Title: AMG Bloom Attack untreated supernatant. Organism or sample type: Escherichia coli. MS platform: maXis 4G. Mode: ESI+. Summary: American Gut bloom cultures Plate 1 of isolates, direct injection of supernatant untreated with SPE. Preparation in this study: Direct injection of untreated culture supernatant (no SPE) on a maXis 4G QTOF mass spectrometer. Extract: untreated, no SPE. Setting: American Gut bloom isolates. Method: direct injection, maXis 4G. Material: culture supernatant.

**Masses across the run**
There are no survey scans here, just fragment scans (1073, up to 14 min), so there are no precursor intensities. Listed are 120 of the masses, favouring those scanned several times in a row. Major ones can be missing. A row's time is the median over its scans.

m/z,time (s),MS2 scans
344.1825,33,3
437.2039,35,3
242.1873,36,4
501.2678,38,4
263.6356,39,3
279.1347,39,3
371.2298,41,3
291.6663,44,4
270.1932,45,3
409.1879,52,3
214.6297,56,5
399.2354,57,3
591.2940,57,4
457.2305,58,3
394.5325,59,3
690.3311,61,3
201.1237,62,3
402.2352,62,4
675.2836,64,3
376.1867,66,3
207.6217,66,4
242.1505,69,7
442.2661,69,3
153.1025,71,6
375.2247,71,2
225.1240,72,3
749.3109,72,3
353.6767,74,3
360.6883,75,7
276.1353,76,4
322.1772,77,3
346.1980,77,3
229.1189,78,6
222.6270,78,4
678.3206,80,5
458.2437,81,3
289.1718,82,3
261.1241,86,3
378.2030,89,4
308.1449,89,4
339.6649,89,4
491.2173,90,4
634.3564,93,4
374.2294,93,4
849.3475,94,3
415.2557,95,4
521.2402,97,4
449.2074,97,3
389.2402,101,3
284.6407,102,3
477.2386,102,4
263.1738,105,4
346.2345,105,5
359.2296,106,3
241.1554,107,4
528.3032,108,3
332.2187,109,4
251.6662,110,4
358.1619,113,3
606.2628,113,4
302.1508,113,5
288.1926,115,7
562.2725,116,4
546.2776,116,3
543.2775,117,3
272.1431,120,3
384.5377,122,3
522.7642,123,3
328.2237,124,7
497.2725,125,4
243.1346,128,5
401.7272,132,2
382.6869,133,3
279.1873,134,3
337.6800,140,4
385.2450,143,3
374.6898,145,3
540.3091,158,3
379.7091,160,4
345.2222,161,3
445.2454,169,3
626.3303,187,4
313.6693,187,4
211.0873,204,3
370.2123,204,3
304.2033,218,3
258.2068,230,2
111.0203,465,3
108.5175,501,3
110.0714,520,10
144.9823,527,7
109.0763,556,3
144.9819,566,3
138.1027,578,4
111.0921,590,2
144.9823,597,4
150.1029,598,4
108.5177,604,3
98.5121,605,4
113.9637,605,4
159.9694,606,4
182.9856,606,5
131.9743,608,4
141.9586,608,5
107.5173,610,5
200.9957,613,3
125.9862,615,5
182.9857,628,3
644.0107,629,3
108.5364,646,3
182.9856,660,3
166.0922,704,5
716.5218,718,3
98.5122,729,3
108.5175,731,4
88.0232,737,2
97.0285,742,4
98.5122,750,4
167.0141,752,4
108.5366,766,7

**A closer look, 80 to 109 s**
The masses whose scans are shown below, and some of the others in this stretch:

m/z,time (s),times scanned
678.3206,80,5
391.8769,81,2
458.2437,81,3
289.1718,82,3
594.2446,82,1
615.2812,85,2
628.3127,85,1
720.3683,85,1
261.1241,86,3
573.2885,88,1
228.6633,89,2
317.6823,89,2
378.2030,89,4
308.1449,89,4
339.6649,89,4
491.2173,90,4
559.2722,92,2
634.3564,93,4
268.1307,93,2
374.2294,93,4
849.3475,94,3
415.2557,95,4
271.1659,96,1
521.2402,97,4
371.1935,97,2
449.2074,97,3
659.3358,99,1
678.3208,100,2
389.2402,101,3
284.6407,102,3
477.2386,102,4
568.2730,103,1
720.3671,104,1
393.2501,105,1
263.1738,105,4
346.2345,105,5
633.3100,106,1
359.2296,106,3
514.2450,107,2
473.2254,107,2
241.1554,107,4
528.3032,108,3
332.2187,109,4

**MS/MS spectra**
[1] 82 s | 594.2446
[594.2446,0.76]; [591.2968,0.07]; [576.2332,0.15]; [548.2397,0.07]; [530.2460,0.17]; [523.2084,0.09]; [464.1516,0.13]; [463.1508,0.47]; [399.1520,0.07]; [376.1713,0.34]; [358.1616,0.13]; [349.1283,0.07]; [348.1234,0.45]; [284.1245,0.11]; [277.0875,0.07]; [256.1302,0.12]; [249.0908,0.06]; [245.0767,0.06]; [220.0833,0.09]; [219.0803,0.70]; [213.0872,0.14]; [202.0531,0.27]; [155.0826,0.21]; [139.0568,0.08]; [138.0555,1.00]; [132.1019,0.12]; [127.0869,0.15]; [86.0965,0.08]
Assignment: C23H40N5O11S+; most likely C23H39N5O11S as [M+H]+. No structure assigned. (p = 0.92)

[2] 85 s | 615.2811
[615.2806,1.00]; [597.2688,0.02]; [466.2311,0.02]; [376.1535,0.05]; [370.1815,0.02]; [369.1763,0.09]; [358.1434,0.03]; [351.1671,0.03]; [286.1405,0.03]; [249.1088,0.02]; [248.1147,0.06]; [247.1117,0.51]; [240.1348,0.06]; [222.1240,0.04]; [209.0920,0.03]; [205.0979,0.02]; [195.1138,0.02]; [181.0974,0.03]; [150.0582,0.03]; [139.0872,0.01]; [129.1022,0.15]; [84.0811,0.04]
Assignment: C26H43N6O9S+; most likely C26H42N6O9S as [M+H]+. No structure assigned. (p = 0.95).
Candidates for C26H42N6O9S [M+H]+, with the chance of each: 23% CSCCC(NC(=O)C1CCCN1C(=O)C(CCC(=O)O)NC(=O)C(CCCCN)NC(=O)C1CCC(=O)N1)C(=O)O (in silico) | 77% not listed

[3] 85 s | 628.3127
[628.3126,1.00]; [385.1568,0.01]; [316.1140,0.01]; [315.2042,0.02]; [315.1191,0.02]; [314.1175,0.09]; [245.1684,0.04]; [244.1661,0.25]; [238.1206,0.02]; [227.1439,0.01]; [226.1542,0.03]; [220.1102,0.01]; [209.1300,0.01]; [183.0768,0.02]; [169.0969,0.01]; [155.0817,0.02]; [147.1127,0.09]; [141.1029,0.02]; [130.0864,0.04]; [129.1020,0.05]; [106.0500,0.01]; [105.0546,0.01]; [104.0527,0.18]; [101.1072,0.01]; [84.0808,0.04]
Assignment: C27H46N7O8S+; most likely C27H45N7O8S as [M+H]+. No structure assigned. (p = 0.97).
Candidates for C27H45N7O8S [M+H]+, with the chance of each: 20% CSCCC(NC(=O)C(C)NC(=O)C1CCC(=O)N1)C(=O)NC(C)C(=O)N1CCCC1C(=O)NC(CCCCN)C(=O)O (in silico) | 80% not listed

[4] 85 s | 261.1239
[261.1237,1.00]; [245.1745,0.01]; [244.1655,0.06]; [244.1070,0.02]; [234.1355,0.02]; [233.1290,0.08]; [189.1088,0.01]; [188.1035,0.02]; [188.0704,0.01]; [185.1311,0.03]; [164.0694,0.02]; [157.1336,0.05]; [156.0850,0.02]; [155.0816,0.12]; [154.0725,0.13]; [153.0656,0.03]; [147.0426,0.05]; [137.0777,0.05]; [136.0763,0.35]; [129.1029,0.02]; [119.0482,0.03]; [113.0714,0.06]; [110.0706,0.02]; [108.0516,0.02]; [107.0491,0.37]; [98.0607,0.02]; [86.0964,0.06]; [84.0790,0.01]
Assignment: The ion is C14H17N2O3+. (p = 1.00) Likely class: Carboxylic acids and derivatives. May be an in-source fragment.

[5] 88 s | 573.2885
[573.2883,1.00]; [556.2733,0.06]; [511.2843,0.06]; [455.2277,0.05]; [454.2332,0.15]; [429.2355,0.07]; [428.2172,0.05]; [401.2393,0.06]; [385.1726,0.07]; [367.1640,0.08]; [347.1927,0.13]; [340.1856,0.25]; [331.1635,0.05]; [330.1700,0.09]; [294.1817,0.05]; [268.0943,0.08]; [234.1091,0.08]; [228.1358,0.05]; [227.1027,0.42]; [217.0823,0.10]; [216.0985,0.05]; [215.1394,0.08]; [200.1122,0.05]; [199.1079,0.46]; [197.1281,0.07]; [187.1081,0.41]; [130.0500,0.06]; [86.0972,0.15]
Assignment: C24H41N6O10+; most likely C24H40N6O10 as [M+H]+. No structure assigned. (p = 0.96).
Candidates for C24H40N6O10 [M+H]+, with the chance of each: 11% CC(C)CC(NC(=O)C(CCC(=O)O)NC(=O)C1CCCN1)C(=O)NC(CC(N)=O)C(=O)NC(C(=O)O)C(C)O (in silico) | 89% not listed

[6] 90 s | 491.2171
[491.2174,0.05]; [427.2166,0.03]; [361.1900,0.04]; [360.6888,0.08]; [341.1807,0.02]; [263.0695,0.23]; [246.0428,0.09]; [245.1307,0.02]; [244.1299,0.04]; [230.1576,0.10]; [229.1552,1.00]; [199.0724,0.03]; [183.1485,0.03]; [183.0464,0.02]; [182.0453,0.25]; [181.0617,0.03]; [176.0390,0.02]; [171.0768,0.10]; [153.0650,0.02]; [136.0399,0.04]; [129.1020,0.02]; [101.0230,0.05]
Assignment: C20H35N4O8S+; most likely C20H34N4O8S as [M+H]+. No structure assigned. (p = 0.98)

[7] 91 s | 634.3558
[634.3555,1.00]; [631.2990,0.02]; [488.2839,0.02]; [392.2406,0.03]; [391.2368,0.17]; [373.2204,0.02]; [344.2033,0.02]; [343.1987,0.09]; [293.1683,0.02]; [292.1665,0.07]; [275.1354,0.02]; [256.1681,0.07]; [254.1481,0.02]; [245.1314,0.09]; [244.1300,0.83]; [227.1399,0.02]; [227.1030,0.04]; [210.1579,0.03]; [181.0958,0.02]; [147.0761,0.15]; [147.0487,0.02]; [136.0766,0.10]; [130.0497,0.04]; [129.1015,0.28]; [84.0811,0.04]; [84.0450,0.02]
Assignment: C30H48N7O8+; most likely C30H47N7O8 as [M+H]+. No structure assigned. (p = 0.98).
Candidates for C30H47N7O8 [M+H]+, with the chance of each: 21% CC(C)C(NC(=O)C(CCCCN)NC(=O)C(N)Cc1ccc(O)cc1)C(=O)N1CCCC1C(=O)NC(CCC(N)=O)C(=O)O (in silico) | 4% CC(C)C(NC(=O)C(Cc1ccc(O)cc1)NC(=O)C(N)CCCCN)C(=O)N1CCCC1C(=O)NC(CCC(N)=O)C(=O)O (in silico) | 75% not listed

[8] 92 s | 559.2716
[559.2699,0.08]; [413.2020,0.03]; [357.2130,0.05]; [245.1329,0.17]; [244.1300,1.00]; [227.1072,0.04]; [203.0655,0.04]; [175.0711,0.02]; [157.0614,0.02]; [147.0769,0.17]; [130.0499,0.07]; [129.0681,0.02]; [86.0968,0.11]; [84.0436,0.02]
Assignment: C23H39N6O10+; most likely C23H38N6O10 as [M+H]+. No structure assigned. (p = 0.95)

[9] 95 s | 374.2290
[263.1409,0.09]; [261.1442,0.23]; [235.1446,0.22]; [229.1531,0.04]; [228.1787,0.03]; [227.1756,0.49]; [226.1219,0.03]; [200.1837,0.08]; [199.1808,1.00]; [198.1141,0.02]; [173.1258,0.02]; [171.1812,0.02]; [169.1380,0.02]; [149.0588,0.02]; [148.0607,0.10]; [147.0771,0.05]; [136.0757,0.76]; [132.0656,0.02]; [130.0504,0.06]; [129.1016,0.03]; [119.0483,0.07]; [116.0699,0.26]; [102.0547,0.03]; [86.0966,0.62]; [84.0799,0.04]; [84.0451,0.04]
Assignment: C17H32N3O6+; most likely C17H31N3O6 as [M+H]+. No structure assigned. (p = 0.98).
Candidates for C17H31N3O6 [M+H]+, with the chance of each: 9% Leu-Leu-Glu, CC(C)CC(N)C(=O)NC(CC(C)C)C(=O)NC(CCC(=O)O)C(=O)O | 6% Leu-Ile-Glu, CCC(C)C(NC(=O)C(N)CC(C)C)C(=O)NC(CCC(=O)O)C(=O)O | 5% Ile-Leu-Glu, CCC(C)C(N)C(=O)NC(CC(C)C)C(=O)NC(CCC(=O)O)C(=O)O | 4% Ile-Ile-Glu, CCC(C)C(N)C(=O)NC(C(=O)NC(CCC(=O)O)C(=O)O)C(C)CC | 76% not listed

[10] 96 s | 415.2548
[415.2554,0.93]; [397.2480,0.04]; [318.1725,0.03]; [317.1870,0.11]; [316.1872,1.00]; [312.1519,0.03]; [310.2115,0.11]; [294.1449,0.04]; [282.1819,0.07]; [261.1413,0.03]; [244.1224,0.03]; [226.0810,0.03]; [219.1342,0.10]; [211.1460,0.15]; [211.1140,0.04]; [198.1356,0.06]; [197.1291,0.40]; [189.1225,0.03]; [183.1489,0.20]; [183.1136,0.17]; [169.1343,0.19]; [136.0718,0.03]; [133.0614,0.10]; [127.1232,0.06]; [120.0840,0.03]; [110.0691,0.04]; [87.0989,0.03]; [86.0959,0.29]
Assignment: C19H35N4O6+; most likely C19H34N4O6 as [M+H]+. No structure assigned. (p = 0.92). Likely class: Polypeptides.
Candidates for C19H34N4O6 [M+H]+, with the chance of each: 7% CC(C)CC(NC(=O)C1CCCN1C(=O)C(N)C(C)C)C(=O)NC(CO)C(=O)O (in silico) | 5% CCC(C)C(NC(=O)C1CCCN1C(=O)C(N)C(C)C)C(=O)NC(CO)C(=O)O (in silico) | 88% not listed

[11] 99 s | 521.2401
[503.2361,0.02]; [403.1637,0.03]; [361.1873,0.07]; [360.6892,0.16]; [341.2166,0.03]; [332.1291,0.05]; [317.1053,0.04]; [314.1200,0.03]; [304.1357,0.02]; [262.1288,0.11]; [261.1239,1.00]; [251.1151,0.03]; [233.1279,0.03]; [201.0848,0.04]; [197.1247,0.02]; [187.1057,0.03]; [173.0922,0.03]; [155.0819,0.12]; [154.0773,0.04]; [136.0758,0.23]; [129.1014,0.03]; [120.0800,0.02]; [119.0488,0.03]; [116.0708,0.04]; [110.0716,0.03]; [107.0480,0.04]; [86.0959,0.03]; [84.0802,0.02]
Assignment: The ion is C28H33N4O6+. (p = 1.00) Likely class: Carboxylic acids and derivatives.

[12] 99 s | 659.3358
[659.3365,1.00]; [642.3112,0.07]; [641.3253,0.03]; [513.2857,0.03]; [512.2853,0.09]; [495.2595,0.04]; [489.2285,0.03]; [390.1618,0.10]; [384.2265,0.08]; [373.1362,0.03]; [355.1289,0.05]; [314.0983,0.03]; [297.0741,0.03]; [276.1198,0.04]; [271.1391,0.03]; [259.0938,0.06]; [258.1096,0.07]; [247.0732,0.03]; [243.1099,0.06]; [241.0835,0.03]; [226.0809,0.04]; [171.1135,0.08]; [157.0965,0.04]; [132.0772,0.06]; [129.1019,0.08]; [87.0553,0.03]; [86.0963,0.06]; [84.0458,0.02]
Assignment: C27H47N8O11+; most likely C27H46N8O11 as [M+H]+. No structure assigned. (p = 0.97)

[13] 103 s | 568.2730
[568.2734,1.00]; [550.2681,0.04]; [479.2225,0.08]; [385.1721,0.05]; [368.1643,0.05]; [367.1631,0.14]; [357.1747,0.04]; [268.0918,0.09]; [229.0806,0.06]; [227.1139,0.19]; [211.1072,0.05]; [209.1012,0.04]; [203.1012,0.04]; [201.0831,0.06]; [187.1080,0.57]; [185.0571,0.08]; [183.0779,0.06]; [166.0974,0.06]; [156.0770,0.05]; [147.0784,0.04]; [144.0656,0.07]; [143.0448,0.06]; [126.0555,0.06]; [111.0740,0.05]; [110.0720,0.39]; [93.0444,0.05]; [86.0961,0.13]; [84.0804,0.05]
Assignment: Low-mass fragments fit 144.0656 C6H10NO3+, 143.0448 C5H7N2O3+, 126.0555 C6H8NO2+, 86.0961 C5H12N+, 84.0804 C5H10N+. No formula scored well. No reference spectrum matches.

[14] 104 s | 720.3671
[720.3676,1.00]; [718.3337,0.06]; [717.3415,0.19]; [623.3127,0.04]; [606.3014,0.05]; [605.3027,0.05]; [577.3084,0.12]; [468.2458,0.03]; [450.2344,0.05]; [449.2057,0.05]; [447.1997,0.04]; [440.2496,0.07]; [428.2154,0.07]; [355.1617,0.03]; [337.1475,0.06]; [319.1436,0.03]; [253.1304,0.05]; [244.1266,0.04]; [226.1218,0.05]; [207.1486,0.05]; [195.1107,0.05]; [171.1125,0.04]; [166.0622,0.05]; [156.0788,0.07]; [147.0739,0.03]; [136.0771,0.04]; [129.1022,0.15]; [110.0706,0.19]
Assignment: Low-mass fragments fit 110.0706 C5H8N3+. No formula scored well. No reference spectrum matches.

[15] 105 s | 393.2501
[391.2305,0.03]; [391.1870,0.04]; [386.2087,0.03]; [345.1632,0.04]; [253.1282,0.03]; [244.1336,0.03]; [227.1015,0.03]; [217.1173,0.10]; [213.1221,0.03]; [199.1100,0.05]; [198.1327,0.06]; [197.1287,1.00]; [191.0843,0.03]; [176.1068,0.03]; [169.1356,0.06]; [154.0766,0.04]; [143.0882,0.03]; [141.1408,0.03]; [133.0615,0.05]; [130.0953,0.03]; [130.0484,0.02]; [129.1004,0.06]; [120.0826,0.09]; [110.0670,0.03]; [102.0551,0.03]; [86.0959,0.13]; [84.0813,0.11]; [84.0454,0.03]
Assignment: The ion is C20H33N4O4+. (p = 0.98)

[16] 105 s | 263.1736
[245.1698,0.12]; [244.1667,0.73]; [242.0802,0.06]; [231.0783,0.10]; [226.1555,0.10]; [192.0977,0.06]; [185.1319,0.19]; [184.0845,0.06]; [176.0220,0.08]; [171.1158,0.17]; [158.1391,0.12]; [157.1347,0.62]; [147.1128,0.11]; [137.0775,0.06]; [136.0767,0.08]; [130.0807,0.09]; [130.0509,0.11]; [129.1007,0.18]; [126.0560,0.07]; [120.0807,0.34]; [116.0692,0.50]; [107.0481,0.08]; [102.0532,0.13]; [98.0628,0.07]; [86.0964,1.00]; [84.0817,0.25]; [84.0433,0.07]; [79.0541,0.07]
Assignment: Low-mass fragments fit 157.1347 C8H17N2O+, 147.1128 C6H15N2O2+, 120.0807 C8H10N+, 86.0964 C5H12N+, 84.0817 C5H10N+. No formula scored well. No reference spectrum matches.

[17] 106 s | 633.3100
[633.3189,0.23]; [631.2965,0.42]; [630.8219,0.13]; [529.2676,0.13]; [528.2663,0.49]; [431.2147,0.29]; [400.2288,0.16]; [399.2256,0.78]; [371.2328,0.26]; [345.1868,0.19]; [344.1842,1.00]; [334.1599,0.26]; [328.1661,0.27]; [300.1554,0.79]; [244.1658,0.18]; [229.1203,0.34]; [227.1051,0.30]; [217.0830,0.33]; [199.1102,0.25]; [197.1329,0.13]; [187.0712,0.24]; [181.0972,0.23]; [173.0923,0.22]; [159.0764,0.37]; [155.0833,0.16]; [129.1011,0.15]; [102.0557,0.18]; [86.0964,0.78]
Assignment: Ion formula probably C26H45N6O12+. (p = 0.51)

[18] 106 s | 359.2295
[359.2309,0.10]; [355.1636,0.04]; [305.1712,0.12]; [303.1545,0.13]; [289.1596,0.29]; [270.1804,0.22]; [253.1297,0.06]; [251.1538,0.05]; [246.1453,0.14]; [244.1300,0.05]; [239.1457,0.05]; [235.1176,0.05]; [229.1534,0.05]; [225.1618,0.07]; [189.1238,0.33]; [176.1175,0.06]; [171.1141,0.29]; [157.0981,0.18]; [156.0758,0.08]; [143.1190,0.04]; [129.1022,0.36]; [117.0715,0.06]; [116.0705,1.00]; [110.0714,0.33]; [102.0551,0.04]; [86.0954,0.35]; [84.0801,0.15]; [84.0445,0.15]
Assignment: C16H31N4O5+; most likely C16H30N4O5 as [M+H]+. No structure assigned. This scan alone may not settle the call. (p = 0.93)

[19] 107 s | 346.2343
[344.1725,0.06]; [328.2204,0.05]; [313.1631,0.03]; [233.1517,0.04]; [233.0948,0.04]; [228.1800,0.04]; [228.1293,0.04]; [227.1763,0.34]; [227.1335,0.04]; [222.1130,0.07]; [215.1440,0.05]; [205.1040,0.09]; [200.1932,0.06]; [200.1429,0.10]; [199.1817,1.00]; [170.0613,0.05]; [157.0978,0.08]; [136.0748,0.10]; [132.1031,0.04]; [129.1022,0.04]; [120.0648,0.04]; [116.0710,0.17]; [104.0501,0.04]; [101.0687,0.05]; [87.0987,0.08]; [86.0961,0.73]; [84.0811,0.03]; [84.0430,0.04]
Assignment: C16H32N3O5+; most likely C16H31N3O5 as [M+H]+. No structure assigned. (p = 0.94)

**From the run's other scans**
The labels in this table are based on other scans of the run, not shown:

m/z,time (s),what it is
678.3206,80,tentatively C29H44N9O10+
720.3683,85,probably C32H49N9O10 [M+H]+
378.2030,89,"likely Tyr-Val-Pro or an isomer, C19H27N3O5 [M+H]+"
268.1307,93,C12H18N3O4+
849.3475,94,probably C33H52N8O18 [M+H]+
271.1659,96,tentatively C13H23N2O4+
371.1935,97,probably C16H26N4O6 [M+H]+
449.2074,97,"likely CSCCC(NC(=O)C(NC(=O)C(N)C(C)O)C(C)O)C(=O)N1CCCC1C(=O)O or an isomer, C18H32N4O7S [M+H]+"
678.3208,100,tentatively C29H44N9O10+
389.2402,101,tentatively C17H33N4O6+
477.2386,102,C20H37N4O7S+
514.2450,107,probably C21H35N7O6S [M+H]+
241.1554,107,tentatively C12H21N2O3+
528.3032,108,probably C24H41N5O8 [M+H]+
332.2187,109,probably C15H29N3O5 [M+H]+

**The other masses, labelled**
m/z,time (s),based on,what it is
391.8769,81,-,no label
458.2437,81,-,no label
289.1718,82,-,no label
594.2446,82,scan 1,probably C23H39N5O11S [M+H]+
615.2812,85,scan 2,probably C26H42N6O9S [M+H]+
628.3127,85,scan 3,probably C27H45N7O8S [M+H]+
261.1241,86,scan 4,C14H17N2O3+
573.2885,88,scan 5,probably C24H40N6O10 [M+H]+
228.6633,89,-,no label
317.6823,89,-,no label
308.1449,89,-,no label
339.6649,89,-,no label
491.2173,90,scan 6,probably C20H34N4O8S [M+H]+
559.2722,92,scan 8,probably C23H38N6O10 [M+H]+
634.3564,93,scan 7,probably C30H47N7O8 [M+H]+
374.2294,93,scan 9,probably C17H31N3O6 [M+H]+
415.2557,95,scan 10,probably C19H34N4O6 [M+H]+
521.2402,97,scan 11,C28H33N4O6+
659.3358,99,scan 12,probably C27H46N8O11 [M+H]+
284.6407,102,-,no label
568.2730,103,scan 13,no label
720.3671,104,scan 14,no label
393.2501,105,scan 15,C20H33N4O4+
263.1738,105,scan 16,no label
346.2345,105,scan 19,probably C16H31N3O5 [M+H]+
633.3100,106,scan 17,tentatively C26H45N6O12+
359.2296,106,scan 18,probably C16H30N4O5 [M+H]+
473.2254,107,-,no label